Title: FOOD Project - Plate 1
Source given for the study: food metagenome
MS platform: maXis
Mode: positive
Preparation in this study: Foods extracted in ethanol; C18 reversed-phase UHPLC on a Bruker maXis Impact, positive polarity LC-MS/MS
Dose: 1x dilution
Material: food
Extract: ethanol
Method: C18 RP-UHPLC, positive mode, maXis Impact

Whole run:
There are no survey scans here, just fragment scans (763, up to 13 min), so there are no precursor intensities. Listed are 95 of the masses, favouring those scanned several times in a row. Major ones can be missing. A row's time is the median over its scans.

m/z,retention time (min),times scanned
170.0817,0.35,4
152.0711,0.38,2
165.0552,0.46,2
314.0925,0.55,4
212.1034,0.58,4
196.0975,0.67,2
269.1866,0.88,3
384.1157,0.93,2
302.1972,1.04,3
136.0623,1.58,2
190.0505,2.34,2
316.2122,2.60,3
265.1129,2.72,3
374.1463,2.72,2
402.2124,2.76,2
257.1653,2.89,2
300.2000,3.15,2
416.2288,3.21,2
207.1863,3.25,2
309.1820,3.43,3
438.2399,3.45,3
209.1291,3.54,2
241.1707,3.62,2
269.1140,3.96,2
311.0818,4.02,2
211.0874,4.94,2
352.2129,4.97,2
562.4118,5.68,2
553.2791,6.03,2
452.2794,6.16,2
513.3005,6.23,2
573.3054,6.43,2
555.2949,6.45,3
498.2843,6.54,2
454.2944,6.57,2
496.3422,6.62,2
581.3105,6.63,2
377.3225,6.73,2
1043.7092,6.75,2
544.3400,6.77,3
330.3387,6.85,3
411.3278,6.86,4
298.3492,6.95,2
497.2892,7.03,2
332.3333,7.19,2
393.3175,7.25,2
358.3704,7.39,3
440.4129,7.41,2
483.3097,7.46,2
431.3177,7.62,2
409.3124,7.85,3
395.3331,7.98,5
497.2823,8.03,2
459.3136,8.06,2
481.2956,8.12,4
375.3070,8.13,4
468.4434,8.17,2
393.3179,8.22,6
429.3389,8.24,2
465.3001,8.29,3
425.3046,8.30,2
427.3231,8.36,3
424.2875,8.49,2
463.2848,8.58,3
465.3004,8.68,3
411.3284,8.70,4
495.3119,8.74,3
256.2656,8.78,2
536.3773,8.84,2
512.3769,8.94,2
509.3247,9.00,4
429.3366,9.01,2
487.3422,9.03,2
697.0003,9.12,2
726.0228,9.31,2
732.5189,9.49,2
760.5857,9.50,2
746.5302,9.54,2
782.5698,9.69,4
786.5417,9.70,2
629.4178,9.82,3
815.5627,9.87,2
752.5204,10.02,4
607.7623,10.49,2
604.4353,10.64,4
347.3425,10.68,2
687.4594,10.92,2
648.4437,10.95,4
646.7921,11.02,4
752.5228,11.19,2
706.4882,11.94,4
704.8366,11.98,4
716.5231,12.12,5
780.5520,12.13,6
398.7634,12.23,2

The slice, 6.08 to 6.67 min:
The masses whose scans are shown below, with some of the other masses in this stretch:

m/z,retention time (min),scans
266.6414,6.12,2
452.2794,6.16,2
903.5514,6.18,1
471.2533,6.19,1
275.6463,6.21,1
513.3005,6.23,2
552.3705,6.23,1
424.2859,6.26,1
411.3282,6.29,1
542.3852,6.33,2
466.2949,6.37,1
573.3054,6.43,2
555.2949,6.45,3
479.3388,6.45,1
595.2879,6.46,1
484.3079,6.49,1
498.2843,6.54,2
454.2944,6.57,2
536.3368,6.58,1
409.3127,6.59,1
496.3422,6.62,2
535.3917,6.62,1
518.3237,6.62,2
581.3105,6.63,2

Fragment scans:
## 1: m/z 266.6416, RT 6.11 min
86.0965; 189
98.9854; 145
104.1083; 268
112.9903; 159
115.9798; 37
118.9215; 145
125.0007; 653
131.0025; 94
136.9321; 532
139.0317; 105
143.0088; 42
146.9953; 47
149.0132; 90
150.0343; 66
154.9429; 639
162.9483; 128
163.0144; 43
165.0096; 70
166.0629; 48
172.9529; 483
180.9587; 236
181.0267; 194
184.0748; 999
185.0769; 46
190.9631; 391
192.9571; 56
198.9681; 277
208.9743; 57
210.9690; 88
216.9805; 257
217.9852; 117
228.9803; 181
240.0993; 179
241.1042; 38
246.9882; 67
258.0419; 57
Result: Reads as inorganic or metal-containing ion. This scan alone may not settle the call.

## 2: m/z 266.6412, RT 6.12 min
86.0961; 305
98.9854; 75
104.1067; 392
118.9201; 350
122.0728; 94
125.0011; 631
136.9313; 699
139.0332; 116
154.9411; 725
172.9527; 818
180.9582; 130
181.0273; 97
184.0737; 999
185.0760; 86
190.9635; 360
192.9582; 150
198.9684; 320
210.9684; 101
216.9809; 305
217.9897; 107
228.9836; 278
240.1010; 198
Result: Reads as inorganic or metal-containing ion.

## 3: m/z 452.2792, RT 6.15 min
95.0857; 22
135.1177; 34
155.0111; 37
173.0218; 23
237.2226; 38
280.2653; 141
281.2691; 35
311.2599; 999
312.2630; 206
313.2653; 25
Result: Fragments are those of a lysophosphatidylethanolamine. Mass fits LPE 16:1, C21H42NO7P, as [M+H]+.
Assigned peaks: 311.2599 C19H35O3+ | 280.2653 C18H34NO+

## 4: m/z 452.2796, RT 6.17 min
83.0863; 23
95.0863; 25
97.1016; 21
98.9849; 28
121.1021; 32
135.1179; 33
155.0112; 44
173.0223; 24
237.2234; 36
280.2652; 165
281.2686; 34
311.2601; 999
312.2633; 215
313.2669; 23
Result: LPE 16:1, C21H42NO7P, [M+H]+; lysophosphatidylethanolamine by its class-specific fragments.
Assigned peaks: 311.2601 C19H35O3+ | 280.2652 C18H34NO+ | 155.0112 C3H8O5P+

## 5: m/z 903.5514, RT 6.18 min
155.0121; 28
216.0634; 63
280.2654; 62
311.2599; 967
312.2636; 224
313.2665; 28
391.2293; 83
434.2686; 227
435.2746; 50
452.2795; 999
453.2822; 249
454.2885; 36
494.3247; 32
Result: Comes out with scan 3, and together they fit one molecule, C21H42NO7P, as [M+H]+ there and [2M+H]+ here. So this ion is probably C42H85N2O14P2+.
Assigned peaks: 311.2599 C19H35O3+ | 280.2654 C18H34NO+ | 216.0634 C5H15NO6P+

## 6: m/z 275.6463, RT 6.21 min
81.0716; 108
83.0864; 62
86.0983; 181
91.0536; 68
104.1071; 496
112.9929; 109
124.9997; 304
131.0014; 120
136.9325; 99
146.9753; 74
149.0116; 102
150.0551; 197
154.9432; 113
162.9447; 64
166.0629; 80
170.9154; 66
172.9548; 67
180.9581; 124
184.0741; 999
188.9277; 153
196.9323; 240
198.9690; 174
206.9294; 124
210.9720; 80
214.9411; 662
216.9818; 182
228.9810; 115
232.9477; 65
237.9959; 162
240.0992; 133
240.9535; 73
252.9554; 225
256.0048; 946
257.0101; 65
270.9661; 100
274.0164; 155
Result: Unassigned.

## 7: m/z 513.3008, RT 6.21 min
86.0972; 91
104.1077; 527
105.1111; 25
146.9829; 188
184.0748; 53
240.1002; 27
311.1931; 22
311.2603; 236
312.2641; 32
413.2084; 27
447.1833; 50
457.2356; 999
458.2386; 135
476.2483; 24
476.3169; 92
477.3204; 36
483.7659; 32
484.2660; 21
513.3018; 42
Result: Low-mass fragments fit 104.1077 C5H14NO+, 86.0972 C5H12N+.

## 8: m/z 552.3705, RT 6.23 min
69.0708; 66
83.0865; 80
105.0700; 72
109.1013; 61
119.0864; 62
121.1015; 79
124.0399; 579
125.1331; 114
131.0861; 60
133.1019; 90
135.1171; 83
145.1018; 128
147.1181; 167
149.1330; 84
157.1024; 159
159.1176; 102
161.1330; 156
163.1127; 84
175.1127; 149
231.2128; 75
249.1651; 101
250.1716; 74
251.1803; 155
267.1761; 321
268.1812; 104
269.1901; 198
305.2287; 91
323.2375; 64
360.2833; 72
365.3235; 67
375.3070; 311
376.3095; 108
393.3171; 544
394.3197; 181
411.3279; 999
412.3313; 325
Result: Low-mass fragments fit 163.1127 C11H15O+, 161.1330 C12H17+, 159.1176 C12H15+, 157.1024 C12H13+, 149.1330 C11H17+, 147.1181 C11H15+, 145.1018 C11H13+, 135.1171 C10H15+, 133.1019 C10H13+, 131.0861 C10H11+, 125.1331 C9H17+, 124.0399 C6H6NO2+, 121.1015 C9H13+, 119.0864 C9H11+, 109.1013 C8H13+, 105.0700 C8H9+, 83.0865 C6H11+, 69.0708 C5H9+.

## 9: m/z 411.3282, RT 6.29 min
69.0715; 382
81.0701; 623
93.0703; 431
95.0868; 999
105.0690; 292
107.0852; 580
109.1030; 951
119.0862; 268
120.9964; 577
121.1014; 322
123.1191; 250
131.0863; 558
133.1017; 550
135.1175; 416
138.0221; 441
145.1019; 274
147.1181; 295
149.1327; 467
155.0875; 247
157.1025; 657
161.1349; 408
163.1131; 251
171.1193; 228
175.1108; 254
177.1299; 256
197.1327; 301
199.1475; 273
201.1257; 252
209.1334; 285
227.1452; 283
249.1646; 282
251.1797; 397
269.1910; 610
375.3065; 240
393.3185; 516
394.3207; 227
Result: Best ion formula, uncertain: C28H43O2+.
Assigned peaks: 393.3185 C28H41O+ | 375.3065 C28H39+ | 269.1910 C19H25O+ | 251.1797 C19H23+ | 209.1334 C16H17+ | 197.1327 C15H17+ | 163.1131 C11H15O+ | 157.1025 C12H13+ | 149.1327 C11H17+ | 147.1181 C11H15+ | 145.1019 C11H13+ | 135.1175 C10H15+ | 133.1017 C10H13+ | 131.0863 C10H11+ | 121.1014 C9H13+ | 119.0862 C9H11+ | 107.0852 C8H11+ | 95.0868 C7H11+ | 93.0703 C7H9+ | 81.0701 C6H9+
Possible structures for C28H44O3 [M+H-H2O]+ (probability): 1alpha,25-dihydroxyvitamin D2, C=C1C(=CC=C2CCCC3(C)C2CCC3C(C)C=CC(C)C(C)(C)O)CC(O)CC1O 25% | 1alpha,24S-Dihydroxyvitamin D2, C=C1C(=CC=C2CCCC3(C)C2CCC3C(C)C=CC(C)(O)C(C)C)CC(O)CC1O 4% | something else 71%

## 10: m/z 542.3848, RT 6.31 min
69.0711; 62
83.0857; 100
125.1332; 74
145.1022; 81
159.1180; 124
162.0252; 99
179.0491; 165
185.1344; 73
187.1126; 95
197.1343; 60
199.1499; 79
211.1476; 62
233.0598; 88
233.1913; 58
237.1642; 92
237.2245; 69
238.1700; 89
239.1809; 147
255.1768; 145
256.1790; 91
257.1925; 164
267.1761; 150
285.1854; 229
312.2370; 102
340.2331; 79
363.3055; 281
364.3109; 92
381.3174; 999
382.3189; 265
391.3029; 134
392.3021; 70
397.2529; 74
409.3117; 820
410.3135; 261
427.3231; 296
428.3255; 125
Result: Best ion formula, uncertain: C33H52NO5+.
Assigned peaks: 427.3231 C28H43O3+ | 409.3117 C28H41O2+ | 381.3174 C27H41O+ | 363.3055 C27H39+ | 285.1854 C19H25O2+ | 267.1761 C19H23O+ | 239.1809 C18H23+ | 237.1642 C18H21+ | 233.1913 C16H25O+ | 233.0598 C16H9O2+ | 187.1126 C13H15O+ | 179.0491 C13H7O+ | 159.1180 C12H15+ | 145.1022 C11H13+ | 125.1332 C9H17+ | 83.0857 C6H11+

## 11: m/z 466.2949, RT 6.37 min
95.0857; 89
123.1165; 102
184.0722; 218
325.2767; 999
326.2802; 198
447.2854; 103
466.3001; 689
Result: Precursor ion composition C22H45NO7P+; no structure assigned.
Assigned peaks: 123.1165 C9H15+ | 95.0857 C7H11+

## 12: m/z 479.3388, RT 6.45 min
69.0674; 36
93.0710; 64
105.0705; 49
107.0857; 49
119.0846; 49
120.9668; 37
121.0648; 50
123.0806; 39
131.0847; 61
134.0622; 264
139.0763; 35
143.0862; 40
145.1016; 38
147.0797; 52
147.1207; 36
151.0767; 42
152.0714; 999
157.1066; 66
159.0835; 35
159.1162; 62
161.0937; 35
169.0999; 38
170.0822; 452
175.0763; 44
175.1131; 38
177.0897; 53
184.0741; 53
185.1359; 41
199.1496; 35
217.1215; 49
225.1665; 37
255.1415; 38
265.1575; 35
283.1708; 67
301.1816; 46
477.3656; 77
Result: Low-mass fragments fit 170.0822 C8H12NO3+, 152.0714 C8H10NO2+, 93.0710 C7H9+.

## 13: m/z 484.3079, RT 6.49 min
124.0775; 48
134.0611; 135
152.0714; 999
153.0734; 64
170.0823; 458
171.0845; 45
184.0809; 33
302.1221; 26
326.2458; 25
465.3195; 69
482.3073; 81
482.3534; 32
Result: Low-mass fragments fit 170.0823 C8H12NO3+, 152.0714 C8H10NO2+.

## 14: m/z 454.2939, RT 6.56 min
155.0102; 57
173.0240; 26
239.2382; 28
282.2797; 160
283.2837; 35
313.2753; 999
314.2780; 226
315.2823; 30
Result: lysophosphatidylethanolamine; LPE 16:0; C21H44NO7P; [M+H]+.
Assigned peaks: 313.2753 C19H37O3+ | 282.2797 C18H36NO+ | 155.0102 C3H8O5P+

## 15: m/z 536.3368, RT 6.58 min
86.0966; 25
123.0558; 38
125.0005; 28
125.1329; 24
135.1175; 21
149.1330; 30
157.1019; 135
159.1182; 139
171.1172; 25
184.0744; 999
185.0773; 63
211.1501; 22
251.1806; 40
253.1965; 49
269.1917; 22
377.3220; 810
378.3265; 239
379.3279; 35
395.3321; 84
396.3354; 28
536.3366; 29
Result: Probably PC 18:1, C26H50NO8P, as [M+H]+.
Assigned peaks: 536.3366 C26H51NO8P+ (precursor) | 253.1965 C19H25+ | 251.1806 C19H23+ | 184.0744 C5H15NO4P+ | 159.1182 C12H15+ | 157.1019 C12H13+

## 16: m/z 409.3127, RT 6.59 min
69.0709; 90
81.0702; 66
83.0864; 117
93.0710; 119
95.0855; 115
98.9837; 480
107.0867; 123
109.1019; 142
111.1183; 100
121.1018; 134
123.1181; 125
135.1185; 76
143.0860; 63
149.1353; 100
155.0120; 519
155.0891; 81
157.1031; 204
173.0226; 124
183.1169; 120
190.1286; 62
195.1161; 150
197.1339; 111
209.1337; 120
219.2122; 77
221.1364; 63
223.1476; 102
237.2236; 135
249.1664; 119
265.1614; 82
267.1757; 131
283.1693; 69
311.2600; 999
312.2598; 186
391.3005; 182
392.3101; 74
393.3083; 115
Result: Losses from the precursor: H2O to 391.3005. Low-mass fragments fit 143.0860 C11H11+, 121.1018 C9H13+, 109.1019 C8H13+, 95.0855 C7H11+, 93.0710 C7H9+, 83.0864 C6H11+, 81.0702 C6H9+, 69.0709 C5H9+.

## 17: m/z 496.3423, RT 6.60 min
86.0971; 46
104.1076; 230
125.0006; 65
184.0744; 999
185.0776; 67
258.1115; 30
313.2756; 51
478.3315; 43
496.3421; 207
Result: Lipid: LPC 16:0 (C24H50NO7P, [M+H]+).
Assigned peaks: 496.3421 C24H51NO7P+ (precursor) | 478.3315 C24H49NO6P+ | 313.2756 C19H37O3+ | 184.0744 C5H15NO4P+ | 125.0006 C2H6O4P+ | 104.1076 C5H14NO+ | 86.0971 C5H12N+

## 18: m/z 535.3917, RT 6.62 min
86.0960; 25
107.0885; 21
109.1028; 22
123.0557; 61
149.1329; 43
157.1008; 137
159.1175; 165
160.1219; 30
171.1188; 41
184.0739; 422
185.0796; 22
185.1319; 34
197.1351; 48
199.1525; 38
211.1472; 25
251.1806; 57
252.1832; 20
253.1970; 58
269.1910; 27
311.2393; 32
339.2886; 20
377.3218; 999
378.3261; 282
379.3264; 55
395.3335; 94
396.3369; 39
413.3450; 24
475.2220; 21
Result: Low-mass fragments fit 159.1175 C12H15+, 157.1008 C12H13+, 123.0557 C6H7N2O+.

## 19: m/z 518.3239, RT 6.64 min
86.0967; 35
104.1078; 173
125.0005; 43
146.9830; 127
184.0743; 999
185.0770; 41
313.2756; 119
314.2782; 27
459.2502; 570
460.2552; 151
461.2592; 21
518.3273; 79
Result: Elutes with scan 17, and the two masses fit one molecule, C24H50NO7P, as [M+H]+ there and [M+Na]+ here. The ion is then C24H50NNaO7P+.
Assigned peaks: 518.3273 C24H50NNaO7P+ (precursor) | 459.2502 C21H41NaO7P+ | 313.2756 C19H37O3+ | 146.9830 C2H5NaO4P+ | 104.1078 C5H14NO+

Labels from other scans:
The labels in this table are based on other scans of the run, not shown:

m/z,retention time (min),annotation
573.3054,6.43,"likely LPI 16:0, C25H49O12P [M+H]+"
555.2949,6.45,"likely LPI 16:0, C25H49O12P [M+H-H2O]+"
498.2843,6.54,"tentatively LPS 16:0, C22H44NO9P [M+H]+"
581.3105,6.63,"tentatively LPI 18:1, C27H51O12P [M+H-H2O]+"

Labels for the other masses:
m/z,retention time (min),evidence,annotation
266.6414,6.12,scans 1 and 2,probably an inorganic or metal-containing ion
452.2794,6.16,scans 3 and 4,"LPE 16:1, C21H42NO7P [M+H]+"
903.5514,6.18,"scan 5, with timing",probably [2M+H]+ of the molecule that gives 452.2794 (LPE 16:1)
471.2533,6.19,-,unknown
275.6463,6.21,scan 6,unknown
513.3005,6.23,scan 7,unknown
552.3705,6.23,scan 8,unknown
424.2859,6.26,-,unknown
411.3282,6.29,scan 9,tentatively C28H43O2+
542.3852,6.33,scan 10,tentatively C33H52NO5+
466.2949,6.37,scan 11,C22H45NO7P+
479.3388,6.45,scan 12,unknown
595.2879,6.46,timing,probably [M+Na]+ of the molecule that gives 573.3054 (likely LPI 16:0)
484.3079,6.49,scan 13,unknown
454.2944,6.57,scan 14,"LPE 16:0, C21H44NO7P [M+H]+"
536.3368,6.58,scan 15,"likely PC 18:1, C26H50NO8P [M+H]+"
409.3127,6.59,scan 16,unknown
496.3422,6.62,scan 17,"LPC 16:0, C24H50NO7P [M+H]+"
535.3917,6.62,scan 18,unknown
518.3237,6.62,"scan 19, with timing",probably [M+Na]+ of the molecule that gives 496.3422 (LPC 16:0)

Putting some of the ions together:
- At 6.16 min, 2 masses probably come from one molecule, LPE 16:1 (C21H42NO7P): 452.2794 [M+H]+ and 903.5514 [2M+H]+.
- At 6.43 min, 2 masses probably come from one molecule, likely LPI 16:0 (C25H49O12P): 573.3054 [M+H]+ and 595.2879 [M+Na]+.
- At 6.62 min, 2 masses probably come from one molecule, LPC 16:0 (C24H50NO7P): 496.3422 [M+H]+ and 518.3237 [M+Na]+.